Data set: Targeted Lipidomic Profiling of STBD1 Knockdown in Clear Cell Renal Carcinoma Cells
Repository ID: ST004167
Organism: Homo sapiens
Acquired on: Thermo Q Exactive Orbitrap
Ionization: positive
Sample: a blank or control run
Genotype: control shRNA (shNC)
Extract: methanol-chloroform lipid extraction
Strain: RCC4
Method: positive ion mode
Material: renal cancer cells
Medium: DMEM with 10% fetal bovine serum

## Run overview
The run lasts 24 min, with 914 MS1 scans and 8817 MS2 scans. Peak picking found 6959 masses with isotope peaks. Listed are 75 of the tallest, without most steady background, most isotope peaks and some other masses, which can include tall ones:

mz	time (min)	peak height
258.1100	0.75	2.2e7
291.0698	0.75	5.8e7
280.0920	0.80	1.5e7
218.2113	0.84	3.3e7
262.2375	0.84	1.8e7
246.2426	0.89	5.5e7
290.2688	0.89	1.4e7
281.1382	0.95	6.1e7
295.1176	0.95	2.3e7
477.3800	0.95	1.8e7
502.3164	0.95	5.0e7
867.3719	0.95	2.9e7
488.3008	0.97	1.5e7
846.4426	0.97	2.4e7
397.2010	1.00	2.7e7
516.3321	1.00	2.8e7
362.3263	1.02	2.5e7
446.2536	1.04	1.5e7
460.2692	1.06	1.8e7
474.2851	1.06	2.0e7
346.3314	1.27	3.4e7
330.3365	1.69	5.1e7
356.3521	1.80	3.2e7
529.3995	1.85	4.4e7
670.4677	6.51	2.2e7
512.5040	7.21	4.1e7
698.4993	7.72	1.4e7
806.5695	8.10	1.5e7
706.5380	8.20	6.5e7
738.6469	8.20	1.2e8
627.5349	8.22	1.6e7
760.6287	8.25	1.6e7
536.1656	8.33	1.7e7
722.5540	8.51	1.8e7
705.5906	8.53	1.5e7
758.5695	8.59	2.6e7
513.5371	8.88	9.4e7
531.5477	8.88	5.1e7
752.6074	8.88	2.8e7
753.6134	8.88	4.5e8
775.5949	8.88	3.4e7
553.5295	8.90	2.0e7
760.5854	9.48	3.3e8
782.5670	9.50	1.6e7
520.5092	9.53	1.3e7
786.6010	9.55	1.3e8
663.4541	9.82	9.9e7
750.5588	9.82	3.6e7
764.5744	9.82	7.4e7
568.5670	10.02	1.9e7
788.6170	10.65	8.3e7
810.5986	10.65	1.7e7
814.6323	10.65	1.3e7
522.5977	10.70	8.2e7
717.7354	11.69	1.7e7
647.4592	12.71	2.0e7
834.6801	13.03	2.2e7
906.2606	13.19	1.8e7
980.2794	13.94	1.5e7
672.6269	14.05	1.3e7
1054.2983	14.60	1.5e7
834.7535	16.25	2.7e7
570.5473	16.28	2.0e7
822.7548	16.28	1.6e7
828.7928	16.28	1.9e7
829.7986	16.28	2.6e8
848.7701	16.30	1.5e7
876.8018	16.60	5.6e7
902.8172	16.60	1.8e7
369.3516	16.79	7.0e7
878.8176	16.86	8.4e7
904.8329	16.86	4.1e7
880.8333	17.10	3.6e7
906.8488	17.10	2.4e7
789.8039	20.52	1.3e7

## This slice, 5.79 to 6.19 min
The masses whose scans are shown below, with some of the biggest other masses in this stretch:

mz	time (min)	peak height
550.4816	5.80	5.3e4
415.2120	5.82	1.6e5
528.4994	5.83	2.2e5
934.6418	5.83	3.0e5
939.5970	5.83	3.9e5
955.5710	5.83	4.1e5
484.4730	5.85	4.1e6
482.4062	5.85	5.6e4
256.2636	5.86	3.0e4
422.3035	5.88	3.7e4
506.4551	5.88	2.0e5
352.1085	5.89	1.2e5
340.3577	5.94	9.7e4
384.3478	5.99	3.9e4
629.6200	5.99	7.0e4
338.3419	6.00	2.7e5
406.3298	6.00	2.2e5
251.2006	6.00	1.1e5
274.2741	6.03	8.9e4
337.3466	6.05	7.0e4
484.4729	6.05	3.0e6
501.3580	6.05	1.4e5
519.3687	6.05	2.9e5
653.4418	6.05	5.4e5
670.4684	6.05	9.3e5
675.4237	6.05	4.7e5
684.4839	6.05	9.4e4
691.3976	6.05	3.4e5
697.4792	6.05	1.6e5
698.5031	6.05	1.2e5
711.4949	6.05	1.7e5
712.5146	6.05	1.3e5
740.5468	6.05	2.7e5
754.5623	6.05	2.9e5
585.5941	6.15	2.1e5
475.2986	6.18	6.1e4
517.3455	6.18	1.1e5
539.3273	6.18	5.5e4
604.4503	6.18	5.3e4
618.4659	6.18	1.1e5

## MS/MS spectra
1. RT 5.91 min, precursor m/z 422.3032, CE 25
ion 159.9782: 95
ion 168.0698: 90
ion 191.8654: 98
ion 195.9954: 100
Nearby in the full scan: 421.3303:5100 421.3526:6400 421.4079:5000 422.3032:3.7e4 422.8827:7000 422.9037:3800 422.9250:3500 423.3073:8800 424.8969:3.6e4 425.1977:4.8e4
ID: Best ion formula, uncertain: C23H45KNO3+. This ion alone may not settle the call. Much of the strong signal is not assigned to this ion.

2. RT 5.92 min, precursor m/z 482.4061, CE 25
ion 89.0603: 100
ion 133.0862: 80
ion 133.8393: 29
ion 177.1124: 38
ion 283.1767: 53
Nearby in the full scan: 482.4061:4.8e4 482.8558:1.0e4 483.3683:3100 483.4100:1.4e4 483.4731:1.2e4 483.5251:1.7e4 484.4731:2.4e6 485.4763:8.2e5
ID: [M+NH4]+ of C25H52O7; a weak lead is CCCCCCCCCCCCCOCCOCCOCCOCCOCCOCCO or something close to it. Class: Organooxygen compounds.
Candidates for C25H52O7 [M+NH4]+, with the chance of each: 0.32 CCCCCCCCCCCCCOCCOCCOCCOCCOCCOCCO; 0.68 other
Peak assignments: 283.1767 C12H27O7+ (loss of C13H29N)

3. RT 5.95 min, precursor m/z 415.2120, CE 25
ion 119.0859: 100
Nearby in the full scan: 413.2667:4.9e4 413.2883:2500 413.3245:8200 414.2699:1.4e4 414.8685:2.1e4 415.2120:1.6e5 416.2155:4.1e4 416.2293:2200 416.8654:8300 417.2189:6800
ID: Best ion formula, uncertain: C24H31O6+.
Peak assignments: 119.0859 C9H11+

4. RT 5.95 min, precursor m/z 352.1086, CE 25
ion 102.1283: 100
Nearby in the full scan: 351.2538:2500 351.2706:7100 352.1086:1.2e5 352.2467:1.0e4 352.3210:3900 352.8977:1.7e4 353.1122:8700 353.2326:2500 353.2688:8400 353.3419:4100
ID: Small ions: 102.1283 C6H16N+. Ranked ion formulas (unconfirmed): C9H22NO13+, score 0.41.

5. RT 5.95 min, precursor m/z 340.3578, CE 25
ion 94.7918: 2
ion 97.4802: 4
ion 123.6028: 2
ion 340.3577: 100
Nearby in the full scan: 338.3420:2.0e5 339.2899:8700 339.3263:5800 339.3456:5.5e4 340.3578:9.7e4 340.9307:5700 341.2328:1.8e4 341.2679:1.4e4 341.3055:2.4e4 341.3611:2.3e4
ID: Composition C22H46NO+; not identified further. A better scan would help confirm this.

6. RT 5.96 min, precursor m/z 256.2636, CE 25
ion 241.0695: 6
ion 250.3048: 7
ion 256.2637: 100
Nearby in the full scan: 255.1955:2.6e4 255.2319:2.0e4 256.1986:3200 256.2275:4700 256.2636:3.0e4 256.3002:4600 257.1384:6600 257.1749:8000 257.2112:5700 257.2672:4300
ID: Composition C16H34NO+; not identified further. A better scan would help confirm this.

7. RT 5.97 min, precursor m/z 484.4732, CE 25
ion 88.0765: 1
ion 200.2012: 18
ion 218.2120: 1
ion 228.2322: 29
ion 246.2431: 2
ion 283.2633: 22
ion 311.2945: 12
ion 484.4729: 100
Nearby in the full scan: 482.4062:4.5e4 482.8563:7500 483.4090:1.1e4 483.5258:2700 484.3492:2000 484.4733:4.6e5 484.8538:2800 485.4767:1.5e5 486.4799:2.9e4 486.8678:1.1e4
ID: Best ion formula, uncertain: C30H62NO3+. A better scan would help confirm this.

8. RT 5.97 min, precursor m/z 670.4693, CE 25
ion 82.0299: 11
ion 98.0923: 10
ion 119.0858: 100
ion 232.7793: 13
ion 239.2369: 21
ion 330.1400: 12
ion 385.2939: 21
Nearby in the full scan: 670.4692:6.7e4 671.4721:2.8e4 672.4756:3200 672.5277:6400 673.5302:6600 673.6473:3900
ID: Likely formula C40H60O7 ([M+NH4]+, ion C40H64NO7+). A better scan would help confirm this.
Peak assignments: 119.0858 C9H11+

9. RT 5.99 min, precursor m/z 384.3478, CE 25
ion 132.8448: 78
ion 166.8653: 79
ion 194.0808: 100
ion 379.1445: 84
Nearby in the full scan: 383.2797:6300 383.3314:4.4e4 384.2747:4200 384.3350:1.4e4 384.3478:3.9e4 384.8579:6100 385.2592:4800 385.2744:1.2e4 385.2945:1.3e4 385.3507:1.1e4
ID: Best ion formula, uncertain: C23H46NO3+.

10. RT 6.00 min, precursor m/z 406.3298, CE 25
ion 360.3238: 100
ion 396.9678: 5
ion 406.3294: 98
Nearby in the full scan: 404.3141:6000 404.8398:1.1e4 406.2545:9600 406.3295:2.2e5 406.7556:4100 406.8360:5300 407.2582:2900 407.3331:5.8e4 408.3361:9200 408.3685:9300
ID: Best ion formula, uncertain: C23H45NNaO3+.

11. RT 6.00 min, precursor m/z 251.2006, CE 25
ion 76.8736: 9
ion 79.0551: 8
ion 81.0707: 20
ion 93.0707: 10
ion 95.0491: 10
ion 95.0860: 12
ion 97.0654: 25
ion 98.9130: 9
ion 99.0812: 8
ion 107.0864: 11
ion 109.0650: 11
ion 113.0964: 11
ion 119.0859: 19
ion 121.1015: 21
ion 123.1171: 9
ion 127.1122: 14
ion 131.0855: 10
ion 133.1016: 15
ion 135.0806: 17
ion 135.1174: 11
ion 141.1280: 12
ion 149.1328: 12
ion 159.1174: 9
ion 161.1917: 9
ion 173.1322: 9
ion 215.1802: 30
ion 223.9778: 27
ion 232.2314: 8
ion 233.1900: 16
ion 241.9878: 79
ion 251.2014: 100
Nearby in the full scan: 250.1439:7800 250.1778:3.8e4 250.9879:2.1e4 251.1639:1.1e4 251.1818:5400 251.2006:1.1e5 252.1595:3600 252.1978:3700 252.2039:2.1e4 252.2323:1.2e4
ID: Composition C16H27O2+; not identified further.
Peak assignments: 79.0551 C6H7+ (loss of C10H20O2); 81.0707 C6H9+ (loss of C10H18O2); 93.0707 C7H9+ (loss of C9H18O2); 95.0491 C6H7O+ (loss of C10H20O); 95.0860 C7H11+ (loss of C9H16O2); 97.0654 C6H9O+ (loss of C10H18O); 99.0812 C6H11O+ (loss of C10H16O); 107.0864 C8H11+ (loss of C8H16O2); 109.0650 C7H9O+ (loss of C9H18O); 113.0964 C7H13O+ (loss of C9H14O); 119.0859 C9H11+ (loss of C7H16O2); 121.1015 C9H13+ (loss of C7H14O2); 123.1171 C9H15+ (loss of C7H12O2); 127.1122 C8H15O+ (loss of C8H12O); 131.0855 C10H11+; 133.1016 C10H13+ (loss of C6H14O2); 135.0806 C9H11O+ (loss of C7H16O); 135.1174 C10H15+ (loss of C6H12O2); 141.1280 C9H17O+ (loss of C7H10O); 149.1328 C11H17+ (loss of C5H10O2); 215.1802 C16H23+ (loss of 2 H2O); 251.2014 precursor

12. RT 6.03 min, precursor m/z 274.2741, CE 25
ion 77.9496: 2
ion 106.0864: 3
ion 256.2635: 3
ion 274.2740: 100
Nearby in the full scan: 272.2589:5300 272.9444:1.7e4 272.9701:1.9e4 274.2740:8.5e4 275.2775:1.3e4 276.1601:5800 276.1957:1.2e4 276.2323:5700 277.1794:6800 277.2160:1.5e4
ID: Best ion formula, uncertain: C16H36NO2+. A better scan would help confirm this.

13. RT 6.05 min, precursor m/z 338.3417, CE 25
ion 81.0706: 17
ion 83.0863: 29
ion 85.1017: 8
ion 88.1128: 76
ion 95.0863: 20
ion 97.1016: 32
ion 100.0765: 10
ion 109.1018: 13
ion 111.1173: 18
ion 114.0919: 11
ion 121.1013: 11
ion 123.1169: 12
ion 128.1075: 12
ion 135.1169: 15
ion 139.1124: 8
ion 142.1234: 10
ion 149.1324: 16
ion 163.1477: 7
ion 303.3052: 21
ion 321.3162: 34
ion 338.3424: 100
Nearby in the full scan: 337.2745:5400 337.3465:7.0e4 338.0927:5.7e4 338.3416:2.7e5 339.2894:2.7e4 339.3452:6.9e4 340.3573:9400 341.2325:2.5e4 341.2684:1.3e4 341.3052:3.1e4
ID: Likely formula C22H43NO ([M+H]+, ion C22H44NO+). Class: Fatty Acyls.
Peak assignments: 81.0706 C6H9+; 83.0863 C6H11+; 85.1017 C6H13+; 88.1128 C5H14N+; 95.0863 C7H11+; 97.1016 C7H13+; 100.0765 C5H10NO+; 109.1018 C8H13+; 111.1173 C8H15+; 114.0919 C6H12NO+; 121.1013 C9H13+; 123.1169 C9H15+; 128.1075 C7H14NO+; 135.1169 C10H15+; 139.1124 C9H15O+ (loss of C13H29N); 142.1234 C8H16NO+ (loss of C14H28); 149.1324 C11H17+; 303.3052 C22H39+ (loss of H2O + NH3); 321.3162 C22H41O+ (loss of NH3); 338.3424 precursor

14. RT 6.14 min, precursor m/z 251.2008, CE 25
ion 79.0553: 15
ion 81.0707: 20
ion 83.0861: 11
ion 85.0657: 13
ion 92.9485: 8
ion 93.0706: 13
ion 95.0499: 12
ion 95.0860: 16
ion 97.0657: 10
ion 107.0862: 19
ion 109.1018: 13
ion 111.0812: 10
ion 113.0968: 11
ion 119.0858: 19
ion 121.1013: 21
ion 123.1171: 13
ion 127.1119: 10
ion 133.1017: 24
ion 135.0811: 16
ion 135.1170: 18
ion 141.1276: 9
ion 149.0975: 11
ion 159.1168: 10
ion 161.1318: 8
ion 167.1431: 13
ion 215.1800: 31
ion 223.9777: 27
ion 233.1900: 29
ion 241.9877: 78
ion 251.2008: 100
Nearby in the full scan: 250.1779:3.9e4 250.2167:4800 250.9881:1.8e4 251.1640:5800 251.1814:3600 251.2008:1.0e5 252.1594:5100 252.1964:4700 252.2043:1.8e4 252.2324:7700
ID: Composition C16H27O2+; not identified further.
Peak assignments: 79.0553 C6H7+ (loss of C10H20O2); 81.0707 C6H9+ (loss of C10H18O2); 83.0861 C6H11+ (loss of C10H16O2); 85.0657 C5H9O+ (loss of C11H18O); 93.0706 C7H9+ (loss of C9H18O2); 95.0499 C6H7O+ (loss of C10H20O); 95.0860 C7H11+ (loss of C9H16O2); 97.0657 C6H9O+ (loss of C10H18O); 107.0862 C8H11+ (loss of C8H16O2); 109.1018 C8H13+ (loss of C8H14O2); 111.0812 C7H11O+ (loss of C9H16O); 113.0968 C7H13O+ (loss of C9H14O); 119.0858 C9H11+ (loss of C7H16O2); 121.1013 C9H13+ (loss of C7H14O2); 123.1171 C9H15+ (loss of C7H12O2); 127.1119 C8H15O+ (loss of C8H12O); 133.1017 C10H13+ (loss of C6H14O2); 135.0811 C9H11O+ (loss of C7H16O); 135.1170 C10H15+ (loss of C6H12O2); 141.1276 C9H17O+ (loss of C7H10O); 149.0975 C10H13O+ (loss of C6H14O); 167.1431 C11H19O+ (loss of C5H8O); 215.1800 C16H23+ (loss of 2 H2O); 251.2008 precursor

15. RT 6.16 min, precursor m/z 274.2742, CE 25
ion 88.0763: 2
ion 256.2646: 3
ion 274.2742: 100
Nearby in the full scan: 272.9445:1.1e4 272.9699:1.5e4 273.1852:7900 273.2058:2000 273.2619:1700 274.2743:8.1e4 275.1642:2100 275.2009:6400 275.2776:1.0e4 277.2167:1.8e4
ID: Composition C16H36NO2+; not identified further. A better scan would help confirm this.
Peak assignments: 88.0763 C4H10NO+ (loss of C12H26O); 256.2646 C16H34NO+ (loss of H2O); 274.2742 precursor

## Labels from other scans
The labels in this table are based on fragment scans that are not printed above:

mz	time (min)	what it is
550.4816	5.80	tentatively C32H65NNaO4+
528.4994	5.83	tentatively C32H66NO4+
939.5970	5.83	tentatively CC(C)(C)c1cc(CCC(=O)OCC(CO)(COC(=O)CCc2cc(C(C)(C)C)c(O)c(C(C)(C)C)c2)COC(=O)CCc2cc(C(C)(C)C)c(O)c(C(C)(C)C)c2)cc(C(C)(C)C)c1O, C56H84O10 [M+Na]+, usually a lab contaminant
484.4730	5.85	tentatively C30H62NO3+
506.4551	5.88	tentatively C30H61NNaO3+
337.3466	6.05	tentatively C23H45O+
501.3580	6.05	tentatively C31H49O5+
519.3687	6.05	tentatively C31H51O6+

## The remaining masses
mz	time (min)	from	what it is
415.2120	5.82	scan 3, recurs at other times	tentatively C24H31O6+ (perhaps background, or a peak's tail)
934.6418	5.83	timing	probably [M+NH4]+ of the molecule that gives 939.5970 (C56H84O10), usually a lab contaminant
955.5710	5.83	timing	probably [M+K]+ of the molecule that gives 939.5970 (C56H84O10), usually a lab contaminant
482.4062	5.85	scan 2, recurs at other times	tentatively CCCCCCCCCCCCCOCCOCCOCCOCCOCCOCCO or an isomer, C25H52O7 [M+NH4]+, usually a lab contaminant (perhaps background, or a peak's tail)
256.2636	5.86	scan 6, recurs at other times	probably C16H34NO+ (perhaps background, or a peak's tail)
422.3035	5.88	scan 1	tentatively C23H45KNO3+ (the spectrum may be mixed)
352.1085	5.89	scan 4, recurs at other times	unlabelled (perhaps background, or a peak's tail)
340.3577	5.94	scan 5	probably C22H46NO+
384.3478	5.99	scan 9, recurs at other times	tentatively C23H46NO3+ (perhaps background, or a peak's tail)
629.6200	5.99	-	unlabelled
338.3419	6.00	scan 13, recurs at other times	probably C22H43NO [M+H]+ (perhaps background, or a peak's tail)
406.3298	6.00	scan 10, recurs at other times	tentatively C23H45NNaO3+ (perhaps background, or a peak's tail)
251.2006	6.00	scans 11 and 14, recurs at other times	C16H27O2+ (perhaps background, or a peak's tail)
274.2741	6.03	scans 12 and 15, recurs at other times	tentatively C16H36NO2+ (perhaps background, or a peak's tail)
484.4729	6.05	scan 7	tentatively C30H62NO3+
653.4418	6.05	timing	probably [M+H]+ of the molecule that gives 670.4684 (C40H60O7)
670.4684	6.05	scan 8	probably C40H60O7 [M+NH4]+
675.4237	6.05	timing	probably [M+Na]+ of the molecule that gives 670.4684 (C40H60O7)
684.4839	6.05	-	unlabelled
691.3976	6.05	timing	probably [M+K]+ of the molecule that gives 670.4684 (C40H60O7)
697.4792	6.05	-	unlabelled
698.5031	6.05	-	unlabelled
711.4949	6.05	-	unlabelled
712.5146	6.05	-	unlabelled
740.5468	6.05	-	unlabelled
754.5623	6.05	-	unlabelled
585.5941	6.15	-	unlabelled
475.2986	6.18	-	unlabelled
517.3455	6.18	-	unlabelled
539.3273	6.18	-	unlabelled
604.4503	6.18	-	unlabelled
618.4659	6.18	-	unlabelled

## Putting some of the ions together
- At 5.83 min, 3 masses probably come from one molecule, tentatively CC(C)(C)c1cc(CCC(=O)OCC(CO)(COC(=O)CCc2cc(C(C)(C)C)c(O)c(C(C)(C)C)c2)COC(=O)CCc2cc(C(C)(C)C)c(O)c(C(C)(C)C)c2)cc(C(C)(C)C)c1O (C56H84O10), usually a lab contaminant: 939.5970 [M+Na]+, 934.6418 [M+NH4]+ and 955.5710 [M+K]+.
- At 6.05 min, 4 masses probably come from one molecule, C40H60O7: 670.4684 [M+NH4]+, 653.4418 [M+H]+, 675.4237 [M+Na]+ and 691.3976 [M+K]+.